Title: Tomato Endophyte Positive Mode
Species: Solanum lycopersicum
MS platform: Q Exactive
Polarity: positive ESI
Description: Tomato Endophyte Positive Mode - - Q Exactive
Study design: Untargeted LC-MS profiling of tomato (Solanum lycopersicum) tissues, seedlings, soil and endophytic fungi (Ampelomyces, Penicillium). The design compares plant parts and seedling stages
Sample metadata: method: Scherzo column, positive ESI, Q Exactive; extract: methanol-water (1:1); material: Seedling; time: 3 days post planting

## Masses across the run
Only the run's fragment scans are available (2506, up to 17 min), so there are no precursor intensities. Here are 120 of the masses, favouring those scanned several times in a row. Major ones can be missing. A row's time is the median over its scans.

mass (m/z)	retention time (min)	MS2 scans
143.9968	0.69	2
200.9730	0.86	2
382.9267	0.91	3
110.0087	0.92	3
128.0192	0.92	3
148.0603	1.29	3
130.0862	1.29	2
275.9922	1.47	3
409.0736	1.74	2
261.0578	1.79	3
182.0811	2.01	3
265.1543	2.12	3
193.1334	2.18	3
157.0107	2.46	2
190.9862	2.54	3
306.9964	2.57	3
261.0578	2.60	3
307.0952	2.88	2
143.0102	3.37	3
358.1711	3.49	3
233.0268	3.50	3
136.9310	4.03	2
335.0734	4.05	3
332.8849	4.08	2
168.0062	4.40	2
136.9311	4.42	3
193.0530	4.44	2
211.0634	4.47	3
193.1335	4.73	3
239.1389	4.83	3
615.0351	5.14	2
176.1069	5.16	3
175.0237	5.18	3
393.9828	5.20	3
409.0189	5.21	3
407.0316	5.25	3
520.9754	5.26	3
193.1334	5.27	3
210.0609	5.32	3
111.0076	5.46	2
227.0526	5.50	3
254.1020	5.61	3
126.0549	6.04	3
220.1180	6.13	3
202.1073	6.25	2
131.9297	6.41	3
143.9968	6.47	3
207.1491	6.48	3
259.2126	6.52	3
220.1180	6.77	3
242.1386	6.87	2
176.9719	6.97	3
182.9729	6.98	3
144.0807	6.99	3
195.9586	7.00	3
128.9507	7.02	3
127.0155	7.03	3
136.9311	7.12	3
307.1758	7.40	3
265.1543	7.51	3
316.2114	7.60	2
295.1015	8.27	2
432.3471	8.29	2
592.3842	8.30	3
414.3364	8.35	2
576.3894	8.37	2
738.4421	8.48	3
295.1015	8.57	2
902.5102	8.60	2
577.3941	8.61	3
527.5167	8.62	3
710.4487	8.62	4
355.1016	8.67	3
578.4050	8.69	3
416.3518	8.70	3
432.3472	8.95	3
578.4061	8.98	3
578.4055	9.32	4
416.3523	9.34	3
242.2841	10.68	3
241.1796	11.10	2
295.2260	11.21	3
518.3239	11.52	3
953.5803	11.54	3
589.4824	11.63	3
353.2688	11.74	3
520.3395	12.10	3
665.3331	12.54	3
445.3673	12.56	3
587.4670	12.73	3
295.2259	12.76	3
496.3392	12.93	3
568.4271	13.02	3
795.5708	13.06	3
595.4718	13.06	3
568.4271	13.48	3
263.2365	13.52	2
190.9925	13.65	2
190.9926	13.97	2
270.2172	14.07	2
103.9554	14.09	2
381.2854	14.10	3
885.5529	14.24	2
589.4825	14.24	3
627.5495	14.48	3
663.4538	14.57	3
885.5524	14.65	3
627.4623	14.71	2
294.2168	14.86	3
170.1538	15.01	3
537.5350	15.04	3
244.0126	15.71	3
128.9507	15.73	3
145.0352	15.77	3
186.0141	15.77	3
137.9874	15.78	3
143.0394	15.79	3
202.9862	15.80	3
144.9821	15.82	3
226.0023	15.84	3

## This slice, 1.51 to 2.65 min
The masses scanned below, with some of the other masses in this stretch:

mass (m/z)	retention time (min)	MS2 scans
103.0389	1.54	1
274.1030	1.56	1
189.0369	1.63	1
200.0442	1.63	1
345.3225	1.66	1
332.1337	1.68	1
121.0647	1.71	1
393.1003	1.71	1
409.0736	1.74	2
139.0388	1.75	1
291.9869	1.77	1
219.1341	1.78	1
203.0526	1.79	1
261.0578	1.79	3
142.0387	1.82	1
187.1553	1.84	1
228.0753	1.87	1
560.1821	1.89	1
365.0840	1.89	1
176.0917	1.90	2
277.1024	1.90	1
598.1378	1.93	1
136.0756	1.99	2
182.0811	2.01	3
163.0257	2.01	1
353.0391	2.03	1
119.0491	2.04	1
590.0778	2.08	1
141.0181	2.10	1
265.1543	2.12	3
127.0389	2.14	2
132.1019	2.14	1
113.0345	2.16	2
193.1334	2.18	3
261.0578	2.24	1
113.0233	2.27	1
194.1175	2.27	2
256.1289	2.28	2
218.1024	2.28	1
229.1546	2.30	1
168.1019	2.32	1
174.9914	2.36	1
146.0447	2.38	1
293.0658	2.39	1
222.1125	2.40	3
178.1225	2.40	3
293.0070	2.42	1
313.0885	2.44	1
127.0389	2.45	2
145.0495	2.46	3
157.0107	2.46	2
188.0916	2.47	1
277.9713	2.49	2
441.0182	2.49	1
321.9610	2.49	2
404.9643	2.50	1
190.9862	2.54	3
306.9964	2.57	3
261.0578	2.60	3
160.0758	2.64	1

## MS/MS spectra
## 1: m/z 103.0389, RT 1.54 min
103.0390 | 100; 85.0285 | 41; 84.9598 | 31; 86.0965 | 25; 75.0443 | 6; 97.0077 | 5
Mass differences fit H2O to 85.0285, CO to 75.0443. Fragments with one fitting formula: 85.0285 C4H5O2+, 75.0443 C3H7O2+.

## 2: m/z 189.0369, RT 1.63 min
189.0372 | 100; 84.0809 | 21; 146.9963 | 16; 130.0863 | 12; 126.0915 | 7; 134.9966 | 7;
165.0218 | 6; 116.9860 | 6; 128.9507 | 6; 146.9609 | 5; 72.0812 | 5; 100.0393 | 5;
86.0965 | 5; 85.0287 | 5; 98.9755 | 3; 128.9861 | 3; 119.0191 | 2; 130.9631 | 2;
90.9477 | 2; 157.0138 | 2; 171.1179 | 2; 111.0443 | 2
Not annotated.

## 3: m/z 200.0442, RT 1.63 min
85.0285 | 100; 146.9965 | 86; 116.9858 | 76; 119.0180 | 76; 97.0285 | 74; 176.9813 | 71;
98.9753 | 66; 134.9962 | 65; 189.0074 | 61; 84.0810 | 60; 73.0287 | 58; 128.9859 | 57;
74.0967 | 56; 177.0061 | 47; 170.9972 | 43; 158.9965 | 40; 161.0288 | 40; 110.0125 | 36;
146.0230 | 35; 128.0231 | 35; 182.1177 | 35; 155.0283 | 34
Reads as calcium adduct ion (CaC4H13N2O3Na+).

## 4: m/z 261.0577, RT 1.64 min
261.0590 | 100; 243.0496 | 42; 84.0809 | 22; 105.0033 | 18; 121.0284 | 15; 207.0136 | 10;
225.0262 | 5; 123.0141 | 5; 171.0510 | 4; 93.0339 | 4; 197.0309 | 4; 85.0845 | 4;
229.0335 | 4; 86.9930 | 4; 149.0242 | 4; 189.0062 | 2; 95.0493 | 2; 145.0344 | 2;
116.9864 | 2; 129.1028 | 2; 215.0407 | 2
Fragments with one fitting formula: 93.0339 C6H5O+.

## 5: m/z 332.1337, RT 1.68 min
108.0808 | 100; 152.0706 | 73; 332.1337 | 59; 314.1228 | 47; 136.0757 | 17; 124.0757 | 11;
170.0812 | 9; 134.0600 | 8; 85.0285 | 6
[M+H]+ of C14H21NO8; a weak lead is Pyridoxine + O-Hex, Cc1ncc(COC2OC(CO)C(O)C(O)C2O)c(CO)c1O or something close to it.
Fragment ions: m/z 85.0285 C4H5O2+ | m/z 108.0808 C7H10N+ | m/z 124.0757 C7H10NO+ | m/z 134.0600 C8H8NO+ loss of C6H14O7 | m/z 136.0757 C8H10NO+ loss of C6H12O7 | m/z 152.0706 C8H10NO2+ loss of C6H12O6 | m/z 170.0812 C8H12NO3+ loss of C6H10O5 | m/z 314.1228 C14H20NO7+ loss of H2O | m/z 332.1337 precursor
Structure candidates for C14H21NO8 [M+H]+, most likely first: Pyridoxine + O-Hex, Cc1ncc(COC2OC(CO)C(O)C(O)C2O)c(CO)c1O, p=0.24 | Cc1ncc(COCC2OC(O)C(O)C(O)C2O)c(CO)c1O, p=0.06 | Cc1ncc(COC2(CO)OC(CO)C(O)C2O)c(CO)c1O, p=0.04 | not listed, p=0.66

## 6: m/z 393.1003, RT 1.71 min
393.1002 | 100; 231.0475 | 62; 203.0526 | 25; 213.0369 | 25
Likely formula C13H22O12 ([M+Na]+, ion C13H22NaO12+).
Fragment ions: m/z 203.0526 C6H12NaO6+ loss of C7H10O6 | m/z 213.0369 C7H10NaO6+ loss of C6H12O6 | m/z 231.0475 C7H12NaO7+ loss of C6H10O5 | m/z 393.1002 precursor

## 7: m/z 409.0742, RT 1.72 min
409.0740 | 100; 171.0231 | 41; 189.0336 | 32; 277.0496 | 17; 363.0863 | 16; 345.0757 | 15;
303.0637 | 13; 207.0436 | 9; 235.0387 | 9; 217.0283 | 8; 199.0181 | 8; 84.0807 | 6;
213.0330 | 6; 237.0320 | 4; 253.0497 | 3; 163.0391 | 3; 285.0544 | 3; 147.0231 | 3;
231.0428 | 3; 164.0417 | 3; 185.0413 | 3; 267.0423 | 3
Elutes with scan 6, and together they fit one molecule, C13H22O12, as [M+Na]+ there and [M+K]+ here. Without that clue: Likely metal adduct ion.

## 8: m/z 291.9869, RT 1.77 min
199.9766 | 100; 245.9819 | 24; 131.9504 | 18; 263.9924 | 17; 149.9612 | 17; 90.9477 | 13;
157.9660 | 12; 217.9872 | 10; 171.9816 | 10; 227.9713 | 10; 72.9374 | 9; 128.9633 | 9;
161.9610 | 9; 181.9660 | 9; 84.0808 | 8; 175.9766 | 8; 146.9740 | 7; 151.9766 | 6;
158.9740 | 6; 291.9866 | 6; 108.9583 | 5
Likely inorganic or metal-containing ion.

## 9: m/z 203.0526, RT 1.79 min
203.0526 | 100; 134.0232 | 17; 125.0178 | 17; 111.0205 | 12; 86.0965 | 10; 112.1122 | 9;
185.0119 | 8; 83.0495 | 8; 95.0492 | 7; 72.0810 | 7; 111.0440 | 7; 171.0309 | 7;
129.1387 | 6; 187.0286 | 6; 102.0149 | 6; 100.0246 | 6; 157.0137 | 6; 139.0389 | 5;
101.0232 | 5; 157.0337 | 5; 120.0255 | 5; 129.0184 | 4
Fragments with one fitting formula: 157.0137 C6H5O5+, 129.0184 C5H5O4+.

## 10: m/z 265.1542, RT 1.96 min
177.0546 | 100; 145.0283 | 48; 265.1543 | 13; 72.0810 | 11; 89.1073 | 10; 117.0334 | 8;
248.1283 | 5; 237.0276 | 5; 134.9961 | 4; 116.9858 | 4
[M+H]+ of Feruloylputrescine (C14H20N2O3); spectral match. COc1cc(C=CC(=O)NCCCCN)ccc1O.
Fragment ions: m/z 72.0810 C4H10N+ (piece *CCCCN) | m/z 89.1073 C4H13N2+ (piece *NCCCCN) | m/z 117.0334 C8H5O+ loss of C6H16N2O2 | m/z 145.0283 C9H5O2+ | m/z 177.0546 C10H9O3+ feruloyl acylium | m/z 248.1283 C14H18NO3+ loss of NH3 | m/z 265.1543 precursor

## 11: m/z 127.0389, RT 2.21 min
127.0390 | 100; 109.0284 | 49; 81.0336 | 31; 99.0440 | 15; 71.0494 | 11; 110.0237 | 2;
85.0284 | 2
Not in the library, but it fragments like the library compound (Cc1cc(O)c(C)o1) offset by +13.9793 = +O -H2. That gives C6H6O3 ([M+H]+). Reads as CH2 oxidized to a carbonyl. The link is tentative.
Fragment ions: m/z 71.0494 C4H7O+ loss of C2O2 | m/z 81.0336 C5H5O+ loss of CH2O2 | m/z 85.0284 C4H5O2+ loss of C2H2O | m/z 99.0440 C5H7O2+ loss of CO | m/z 109.0284 C6H5O2+ loss of H2O | m/z 127.0390 precursor

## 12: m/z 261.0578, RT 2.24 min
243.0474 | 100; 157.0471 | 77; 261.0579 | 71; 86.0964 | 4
Likely formula C8H14O8 ([M+Na]+, ion C8H14NaO8+).
Fragment ions: m/z 157.0471 C5H10NaO4+ loss of C3H4O4 | m/z 243.0474 C8H12NaO7+ loss of H2O | m/z 261.0579 precursor
Structure candidates for C8H14O8 [M+Na]+, most likely first: 3-Deoxy-manno-oct-2-ulosonic acid, O=C(O)C1(O)CC(O)C(O)C(C(O)CO)O1, p=0.29 | O=C(O)C1(O)CC(O)C(C(O)C(O)CO)O1, p=0.04 | CC(O)C(O)C(O)C(O)C(O)C(=O)C(=O)O (in silico), p=0.03 | not listed, p=0.64

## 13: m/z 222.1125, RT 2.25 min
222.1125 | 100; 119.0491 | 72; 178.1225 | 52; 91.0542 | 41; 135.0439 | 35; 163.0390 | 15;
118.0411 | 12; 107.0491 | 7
Composition C12H16NO3+; not identified further.
Fragment ions: m/z 91.0542 C7H7+ loss of C5H9NO3 | m/z 107.0491 C7H7O+ loss of C5H9NO2 | m/z 118.0411 C8H6O+• | m/z 119.0491 C8H7O+ loss of C4H9NO2 | m/z 135.0439 C8H7O2+ loss of C4H9NO | m/z 163.0390 C9H7O3+ loss of C3H9N | m/z 178.1225 C11H16NO+ loss of CO2 | m/z 222.1125 precursor

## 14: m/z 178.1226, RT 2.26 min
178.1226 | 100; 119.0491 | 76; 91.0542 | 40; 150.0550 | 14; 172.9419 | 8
Composition C11H16NO+; not identified further.
Fragment ions: m/z 91.0542 C7H7+ loss of C4H9NO | m/z 119.0491 C8H7O+ loss of C3H9N | m/z 178.1226 precursor
Structure candidates for C11H16NO [M]+, most likely first: [(E)-2-(4-hydroxyphenyl)ethenyl]-trimethylazanium, C[N+](C)(C)C=Cc1ccc(O)cc1, p=0.12 | trimethyl(phenacyl)azanium, C[N+](C)(C)CC(=O)c1ccccc1, p=0.10 | trimethyl-(4-methylbenzoyl)azanium, Cc1ccc(C(=O)[N+](C)(C)C)cc1, p=0.06 | (2-formylphenyl)methyl-trimethylazanium, C[N+](C)(C)Cc1ccccc1C=O, p=0.05 | not listed, p=0.67

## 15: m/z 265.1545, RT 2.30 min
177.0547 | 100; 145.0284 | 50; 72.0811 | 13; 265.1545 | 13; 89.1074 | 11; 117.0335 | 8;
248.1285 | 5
Level 2: Feruloylputrescine | C14H20N2O3 | [M+H]+ | COc1cc(C=CC(=O)NCCCCN)ccc1O.
Fragment ions: m/z 72.0811 C4H10N+ (piece *CCCCN) | m/z 89.1074 C4H13N2+ (piece *NCCCCN) | m/z 117.0335 C8H5O+ loss of C6H16N2O2 | m/z 145.0284 C9H5O2+ | m/z 177.0547 C10H9O3+ feruloyl acylium | m/z 248.1285 C14H18NO3+ loss of NH3 | m/z 265.1545 precursor

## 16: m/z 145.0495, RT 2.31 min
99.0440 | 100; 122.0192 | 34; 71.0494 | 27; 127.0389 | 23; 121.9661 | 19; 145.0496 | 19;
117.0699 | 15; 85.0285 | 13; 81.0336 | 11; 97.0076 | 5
Composition C6H9O4+; not identified further.
Fragment ions: m/z 71.0494 C4H7O+ loss of C2H2O3 | m/z 81.0336 C5H5O+ loss of CH2O2 + H2O | m/z 85.0285 C4H5O2+ loss of C2H4O2 | m/z 99.0440 C5H7O2+ loss of CH2O2 | m/z 127.0389 C6H7O3+ loss of H2O | m/z 145.0496 precursor

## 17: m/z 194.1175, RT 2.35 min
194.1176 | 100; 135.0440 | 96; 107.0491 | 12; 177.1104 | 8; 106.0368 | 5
Composition C11H16NO2+; not identified further.
Fragment ions: m/z 107.0491 C7H7O+ loss of C4H9NO | m/z 135.0440 C8H7O2+ loss of C3H9N | m/z 194.1176 precursor

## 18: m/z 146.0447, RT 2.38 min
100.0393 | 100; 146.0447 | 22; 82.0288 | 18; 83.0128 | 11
Composition C5H8NO4+; not identified further.
Fragment ions: m/z 82.0288 C4H4NO+ loss of CH2O2 + H2O | m/z 83.0128 C4H3O2+ loss of CH5NO2 | m/z 100.0393 C4H6NO2+ loss of CH2O2 | m/z 146.0447 precursor

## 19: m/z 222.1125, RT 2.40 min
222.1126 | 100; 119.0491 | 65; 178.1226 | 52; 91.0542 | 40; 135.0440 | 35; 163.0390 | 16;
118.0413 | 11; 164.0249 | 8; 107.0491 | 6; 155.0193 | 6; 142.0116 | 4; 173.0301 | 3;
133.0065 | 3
Composition C12H16NO3+; not identified further.
Fragment ions: m/z 91.0542 C7H7+ loss of C5H9NO3 | m/z 107.0491 C7H7O+ loss of C5H9NO2 | m/z 118.0413 C8H6O+• | m/z 119.0491 C8H7O+ loss of C4H9NO2 | m/z 135.0440 C8H7O2+ loss of C4H9NO | m/z 163.0390 C9H7O3+ loss of C3H9N | m/z 178.1226 C11H16NO+ loss of CO2 | m/z 222.1126 precursor

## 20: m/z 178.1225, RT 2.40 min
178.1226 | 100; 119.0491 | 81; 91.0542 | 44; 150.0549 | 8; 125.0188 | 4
Composition C11H16NO+; not identified further.
Fragment ions: m/z 91.0542 C7H7+ loss of C4H9NO | m/z 119.0491 C8H7O+ loss of C3H9N | m/z 178.1226 precursor
Structure candidates for C11H16NO [M]+, most likely first: [(E)-2-(4-hydroxyphenyl)ethenyl]-trimethylazanium, C[N+](C)(C)C=Cc1ccc(O)cc1, p=0.12 | trimethyl(phenacyl)azanium, C[N+](C)(C)CC(=O)c1ccccc1, p=0.10 | trimethyl-(4-methylbenzoyl)azanium, Cc1ccc(C(=O)[N+](C)(C)C)cc1, p=0.06 | (2-formylphenyl)methyl-trimethylazanium, C[N+](C)(C)Cc1ccccc1C=O, p=0.05 | not listed, p=0.67

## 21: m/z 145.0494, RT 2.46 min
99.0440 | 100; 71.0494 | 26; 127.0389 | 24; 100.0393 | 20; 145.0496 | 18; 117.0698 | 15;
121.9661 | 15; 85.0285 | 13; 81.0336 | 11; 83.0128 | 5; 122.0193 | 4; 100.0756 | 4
Composition C6H9O4+; not identified further.
Fragment ions: m/z 71.0494 C4H7O+ loss of C2H2O3 | m/z 81.0336 C5H5O+ loss of CH2O2 + H2O | m/z 83.0128 C4H3O2+ loss of C2H6O2 | m/z 85.0285 C4H5O2+ loss of C2H4O2 | m/z 99.0440 C5H7O2+ loss of CH2O2 | m/z 127.0389 C6H7O3+ loss of H2O | m/z 145.0496 precursor

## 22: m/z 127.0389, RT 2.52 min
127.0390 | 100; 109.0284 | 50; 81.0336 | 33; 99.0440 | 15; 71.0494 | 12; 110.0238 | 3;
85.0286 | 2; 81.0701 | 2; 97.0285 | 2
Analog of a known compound (Cc1cc(O)c(C)o1); mass difference +13.9793, +O -H2. That gives C6H6O3 ([M+H]+). Suggests CH2 oxidized to a carbonyl. The formula is firmer than the structure.
Fragment ions: m/z 71.0494 C4H7O+ loss of C2O2 | m/z 81.0336 C5H5O+ loss of CH2O2 | m/z 85.0286 C4H5O2+ loss of C2H2O | m/z 99.0440 C5H7O2+ loss of CO | m/z 109.0284 C6H5O2+ loss of H2O | m/z 127.0390 precursor

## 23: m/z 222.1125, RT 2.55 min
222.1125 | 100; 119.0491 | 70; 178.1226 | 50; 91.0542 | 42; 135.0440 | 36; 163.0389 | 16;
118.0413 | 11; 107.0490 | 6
Composition C12H16NO3+; not identified further.
Fragment ions: m/z 91.0542 C7H7+ loss of C5H9NO3 | m/z 107.0490 C7H7O+ loss of C5H9NO2 | m/z 118.0413 C8H6O+• | m/z 119.0491 C8H7O+ loss of C4H9NO2 | m/z 135.0440 C8H7O2+ loss of C4H9NO | m/z 163.0389 C9H7O3+ loss of C3H9N | m/z 178.1226 C11H16NO+ loss of CO2 | m/z 222.1125 precursor

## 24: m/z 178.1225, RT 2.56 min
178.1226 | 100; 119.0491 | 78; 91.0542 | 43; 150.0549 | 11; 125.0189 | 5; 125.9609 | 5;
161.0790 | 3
Composition C11H16NO+; not identified further.
Fragment ions: m/z 91.0542 C7H7+ loss of C4H9NO | m/z 119.0491 C8H7O+ loss of C3H9N | m/z 178.1226 precursor
Structure candidates for C11H16NO [M]+, most likely first: [(E)-2-(4-hydroxyphenyl)ethenyl]-trimethylazanium, C[N+](C)(C)C=Cc1ccc(O)cc1, p=0.12 | trimethyl(phenacyl)azanium, C[N+](C)(C)CC(=O)c1ccccc1, p=0.10 | trimethyl-(4-methylbenzoyl)azanium, Cc1ccc(C(=O)[N+](C)(C)C)cc1, p=0.06 | (2-formylphenyl)methyl-trimethylazanium, C[N+](C)(C)Cc1ccccc1C=O, p=0.05 | not listed, p=0.67

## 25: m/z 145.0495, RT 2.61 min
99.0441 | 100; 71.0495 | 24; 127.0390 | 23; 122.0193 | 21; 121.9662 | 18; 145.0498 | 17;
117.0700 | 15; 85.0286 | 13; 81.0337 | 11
Composition C6H9O4+; not identified further.
Fragment ions: m/z 71.0495 C4H7O+ loss of C2H2O3 | m/z 81.0337 C5H5O+ loss of CH2O2 + H2O | m/z 85.0286 C4H5O2+ loss of C2H4O2 | m/z 99.0441 C5H7O2+ loss of CH2O2 | m/z 127.0390 C6H7O3+ loss of H2O | m/z 145.0498 precursor

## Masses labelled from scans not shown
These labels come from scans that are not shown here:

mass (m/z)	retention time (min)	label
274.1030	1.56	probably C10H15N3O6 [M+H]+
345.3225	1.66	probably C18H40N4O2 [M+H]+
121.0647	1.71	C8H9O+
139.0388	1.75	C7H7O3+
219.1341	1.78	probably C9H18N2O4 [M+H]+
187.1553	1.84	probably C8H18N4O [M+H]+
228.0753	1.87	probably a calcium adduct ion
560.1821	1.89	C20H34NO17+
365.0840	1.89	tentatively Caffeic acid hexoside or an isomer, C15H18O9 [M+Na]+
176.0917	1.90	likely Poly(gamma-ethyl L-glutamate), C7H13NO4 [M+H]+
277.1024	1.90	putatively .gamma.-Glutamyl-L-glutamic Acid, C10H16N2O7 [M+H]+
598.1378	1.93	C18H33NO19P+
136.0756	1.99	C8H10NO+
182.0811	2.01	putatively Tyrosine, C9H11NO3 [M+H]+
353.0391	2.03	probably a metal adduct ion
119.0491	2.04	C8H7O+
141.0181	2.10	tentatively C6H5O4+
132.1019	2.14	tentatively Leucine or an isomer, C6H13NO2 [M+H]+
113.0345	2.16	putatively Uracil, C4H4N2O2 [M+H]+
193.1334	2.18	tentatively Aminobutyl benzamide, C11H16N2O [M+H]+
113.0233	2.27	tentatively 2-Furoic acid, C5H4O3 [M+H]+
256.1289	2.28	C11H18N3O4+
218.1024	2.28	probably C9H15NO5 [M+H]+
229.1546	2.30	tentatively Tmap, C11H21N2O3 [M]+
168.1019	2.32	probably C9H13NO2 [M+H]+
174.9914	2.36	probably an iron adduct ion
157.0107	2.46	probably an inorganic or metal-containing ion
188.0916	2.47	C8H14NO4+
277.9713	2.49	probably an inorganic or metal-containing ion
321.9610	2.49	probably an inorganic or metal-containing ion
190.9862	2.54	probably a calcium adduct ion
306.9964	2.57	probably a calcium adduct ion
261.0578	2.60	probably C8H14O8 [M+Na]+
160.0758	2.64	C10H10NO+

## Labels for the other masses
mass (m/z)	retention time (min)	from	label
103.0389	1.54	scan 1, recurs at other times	no label (perhaps background, or a peak's tail)
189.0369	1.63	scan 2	no label
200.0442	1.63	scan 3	probably a calcium adduct ion
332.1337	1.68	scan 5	tentatively Pyridoxine + O-Hex or an isomer, C14H21NO8 [M+H]+
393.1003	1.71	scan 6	probably C13H22O12 [M+Na]+
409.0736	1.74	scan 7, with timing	probably [M+K]+ of the molecule that gives 393.1003 (C13H22O12)
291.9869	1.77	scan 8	probably an inorganic or metal-containing ion
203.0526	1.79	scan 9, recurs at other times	no label (perhaps background, or a peak's tail)
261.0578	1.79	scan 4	no label
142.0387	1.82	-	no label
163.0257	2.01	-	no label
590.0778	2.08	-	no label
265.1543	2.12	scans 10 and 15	putatively Feruloylputrescine, C14H20N2O3 [M+H]+
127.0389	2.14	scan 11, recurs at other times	probably C6H6O3 [M+H]+ (perhaps background, or a peak's tail)
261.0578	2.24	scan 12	probably C8H14O8 [M+Na]+
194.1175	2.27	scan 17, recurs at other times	C11H16NO2+ (perhaps background, or a peak's tail)
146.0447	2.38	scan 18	C5H8NO4+
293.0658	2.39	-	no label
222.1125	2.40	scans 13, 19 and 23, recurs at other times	C12H16NO3+ (perhaps background, or a peak's tail)
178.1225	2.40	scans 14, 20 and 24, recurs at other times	C11H16NO+ (perhaps background, or a peak's tail)
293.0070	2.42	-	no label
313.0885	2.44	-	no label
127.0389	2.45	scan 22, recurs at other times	probably C6H6O3 [M+H]+ (perhaps background, or a peak's tail)
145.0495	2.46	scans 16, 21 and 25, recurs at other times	C6H9O4+ (perhaps background, or a peak's tail)
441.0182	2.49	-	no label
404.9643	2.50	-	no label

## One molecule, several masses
- At 1.71 min, 2 masses probably come from one molecule, C13H22O12: 393.1003 [M+Na]+ and 409.0736 [M+K]+.